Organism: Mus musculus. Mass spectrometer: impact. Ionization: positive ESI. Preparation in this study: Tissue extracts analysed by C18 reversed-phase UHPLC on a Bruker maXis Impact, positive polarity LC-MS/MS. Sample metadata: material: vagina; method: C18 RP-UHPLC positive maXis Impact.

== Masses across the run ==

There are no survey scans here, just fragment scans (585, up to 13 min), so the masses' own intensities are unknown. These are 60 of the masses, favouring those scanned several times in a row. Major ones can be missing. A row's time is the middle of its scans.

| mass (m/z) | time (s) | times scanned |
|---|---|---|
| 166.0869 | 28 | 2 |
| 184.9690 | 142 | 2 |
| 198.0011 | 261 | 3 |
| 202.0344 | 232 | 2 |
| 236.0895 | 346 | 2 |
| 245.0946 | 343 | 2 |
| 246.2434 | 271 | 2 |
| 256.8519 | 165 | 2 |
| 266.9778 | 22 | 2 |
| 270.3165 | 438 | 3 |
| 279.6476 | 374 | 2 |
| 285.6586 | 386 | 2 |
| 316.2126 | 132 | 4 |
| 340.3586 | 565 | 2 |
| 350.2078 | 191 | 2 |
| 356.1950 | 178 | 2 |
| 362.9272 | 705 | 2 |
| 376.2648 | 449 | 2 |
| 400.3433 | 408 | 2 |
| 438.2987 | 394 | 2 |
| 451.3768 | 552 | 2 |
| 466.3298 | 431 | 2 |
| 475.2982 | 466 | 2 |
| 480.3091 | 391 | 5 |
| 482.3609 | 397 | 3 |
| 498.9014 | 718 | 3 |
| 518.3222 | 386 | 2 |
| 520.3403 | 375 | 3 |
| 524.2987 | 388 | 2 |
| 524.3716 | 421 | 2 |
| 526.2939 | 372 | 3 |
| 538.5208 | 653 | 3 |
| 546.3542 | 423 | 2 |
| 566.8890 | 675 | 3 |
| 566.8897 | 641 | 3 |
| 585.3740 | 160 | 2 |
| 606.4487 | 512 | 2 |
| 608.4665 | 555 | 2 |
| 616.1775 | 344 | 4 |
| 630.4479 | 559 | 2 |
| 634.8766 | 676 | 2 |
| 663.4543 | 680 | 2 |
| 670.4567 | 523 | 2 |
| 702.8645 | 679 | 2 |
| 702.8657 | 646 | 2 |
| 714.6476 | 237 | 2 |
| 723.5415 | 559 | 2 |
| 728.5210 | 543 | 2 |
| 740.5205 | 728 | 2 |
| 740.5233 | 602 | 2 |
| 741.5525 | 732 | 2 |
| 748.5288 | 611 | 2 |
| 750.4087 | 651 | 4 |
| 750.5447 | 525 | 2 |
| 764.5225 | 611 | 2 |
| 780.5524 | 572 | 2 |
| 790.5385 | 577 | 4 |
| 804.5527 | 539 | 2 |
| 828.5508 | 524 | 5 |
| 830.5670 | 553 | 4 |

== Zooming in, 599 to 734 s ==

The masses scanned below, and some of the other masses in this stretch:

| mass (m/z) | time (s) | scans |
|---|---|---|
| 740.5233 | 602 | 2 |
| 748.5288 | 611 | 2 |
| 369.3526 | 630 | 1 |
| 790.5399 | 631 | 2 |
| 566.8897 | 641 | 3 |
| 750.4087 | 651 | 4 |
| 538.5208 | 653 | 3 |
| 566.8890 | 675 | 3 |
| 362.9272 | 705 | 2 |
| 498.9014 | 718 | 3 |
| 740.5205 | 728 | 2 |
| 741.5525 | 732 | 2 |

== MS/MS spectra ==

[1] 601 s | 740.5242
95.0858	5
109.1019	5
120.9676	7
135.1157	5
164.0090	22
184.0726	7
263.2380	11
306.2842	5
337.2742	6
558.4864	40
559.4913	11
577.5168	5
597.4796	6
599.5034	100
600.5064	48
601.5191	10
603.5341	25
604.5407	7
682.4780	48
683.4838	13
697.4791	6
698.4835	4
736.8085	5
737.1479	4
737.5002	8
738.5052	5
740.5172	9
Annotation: Ion formula C41H75NO8P+; adduct and structure open.
Peak formulas, by exact mass:
740.5172 precursor
697.4791 C39H70O8P+ (loss of C2H5N)
603.5341 C39H71O4+
601.5191 C39H69O4+
599.5034 C39H67O4+
337.2742 C21H37O3+
263.2380 C18H31O+
109.1019 C8H13+
95.0858 C7H11+

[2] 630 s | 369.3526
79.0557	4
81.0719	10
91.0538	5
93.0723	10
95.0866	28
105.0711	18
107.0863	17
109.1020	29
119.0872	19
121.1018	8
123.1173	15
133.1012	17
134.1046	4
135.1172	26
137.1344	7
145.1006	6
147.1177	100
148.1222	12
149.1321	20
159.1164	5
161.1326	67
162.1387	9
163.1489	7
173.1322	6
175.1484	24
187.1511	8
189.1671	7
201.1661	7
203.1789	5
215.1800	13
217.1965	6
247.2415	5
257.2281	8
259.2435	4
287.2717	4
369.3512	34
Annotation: Ion formula C27H45+; adduct and structure open. Class: Steroids and steroid derivatives.
Peak formulas, by exact mass:
369.3512 precursor
259.2435 C19H31+
257.2281 C19H29+
217.1965 C16H25+
215.1800 C16H23+
175.1484 C13H19+
173.1322 C13H17+
163.1489 C12H19+
161.1326 C12H17+
159.1164 C12H15+
149.1321 C11H17+
147.1177 C11H15+
145.1006 C11H13+
135.1172 C10H15+
133.1012 C10H13+
123.1173 C9H15+
121.1018 C9H13+
109.1020 C8H13+
107.0863 C8H11+
105.0711 C8H9+
95.0866 C7H11+
91.0538 C7H7+

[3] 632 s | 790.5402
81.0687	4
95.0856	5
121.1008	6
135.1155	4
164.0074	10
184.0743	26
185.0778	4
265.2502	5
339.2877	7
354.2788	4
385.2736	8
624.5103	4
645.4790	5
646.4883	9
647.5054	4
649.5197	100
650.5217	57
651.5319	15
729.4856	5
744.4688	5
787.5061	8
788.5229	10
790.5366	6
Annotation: Ion formula C45H77NO8P+; adduct and structure open. Class: Glycerophospholipids.
Peak formulas, by exact mass:
790.5366 precursor
729.4856 C43H70O7P+ (loss of C2H7NO)
649.5197 C43H69O4+
184.0743 C5H15NO4P+
121.1008 C9H13+
95.0856 C7H11+

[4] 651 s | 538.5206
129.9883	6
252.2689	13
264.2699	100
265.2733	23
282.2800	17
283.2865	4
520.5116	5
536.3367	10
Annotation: Level 3: Cer 18:1;O2/16:0 | C34H67NO3 | [M+H]+. Double-bond positions are not determined.
Peak formulas, by exact mass:
520.5116 C34H66NO2+ (loss of H2O)
282.2800 C18H36NO+
264.2699 C18H34N+
252.2689 C17H34N+

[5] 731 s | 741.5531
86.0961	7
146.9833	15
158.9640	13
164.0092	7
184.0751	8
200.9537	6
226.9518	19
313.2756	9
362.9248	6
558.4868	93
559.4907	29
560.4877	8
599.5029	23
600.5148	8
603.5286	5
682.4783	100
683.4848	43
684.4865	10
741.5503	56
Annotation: C39H79N2NaO7P+; most likely C39H79N2O7P as [M+Na]+. No structure assigned. Class: Sphingolipids.
Peak formulas, by exact mass:
741.5503 precursor
682.4783 C36H70NNaO7P+ (loss of C3H9N)
600.5148 C35H71NO4P+
558.4868 C34H65NNaO3+
164.0092 C2H8NNaO4P+
86.0961 C5H12N+

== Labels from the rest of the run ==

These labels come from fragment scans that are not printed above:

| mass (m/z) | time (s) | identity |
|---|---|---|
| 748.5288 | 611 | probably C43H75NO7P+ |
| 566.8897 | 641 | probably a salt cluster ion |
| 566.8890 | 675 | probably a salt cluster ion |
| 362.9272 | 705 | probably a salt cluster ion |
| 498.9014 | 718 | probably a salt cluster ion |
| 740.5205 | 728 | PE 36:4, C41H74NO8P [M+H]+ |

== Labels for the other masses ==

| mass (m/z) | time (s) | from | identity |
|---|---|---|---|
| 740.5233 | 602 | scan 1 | C41H75NO8P+ |
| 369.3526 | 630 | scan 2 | C27H45+ |
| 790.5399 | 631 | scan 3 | C45H77NO8P+ |
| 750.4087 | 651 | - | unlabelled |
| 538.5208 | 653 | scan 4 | Cer 18:1;O2/16:0, C34H67NO3 [M+H]+ |
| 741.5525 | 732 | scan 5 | probably C39H79N2O7P [M+Na]+ |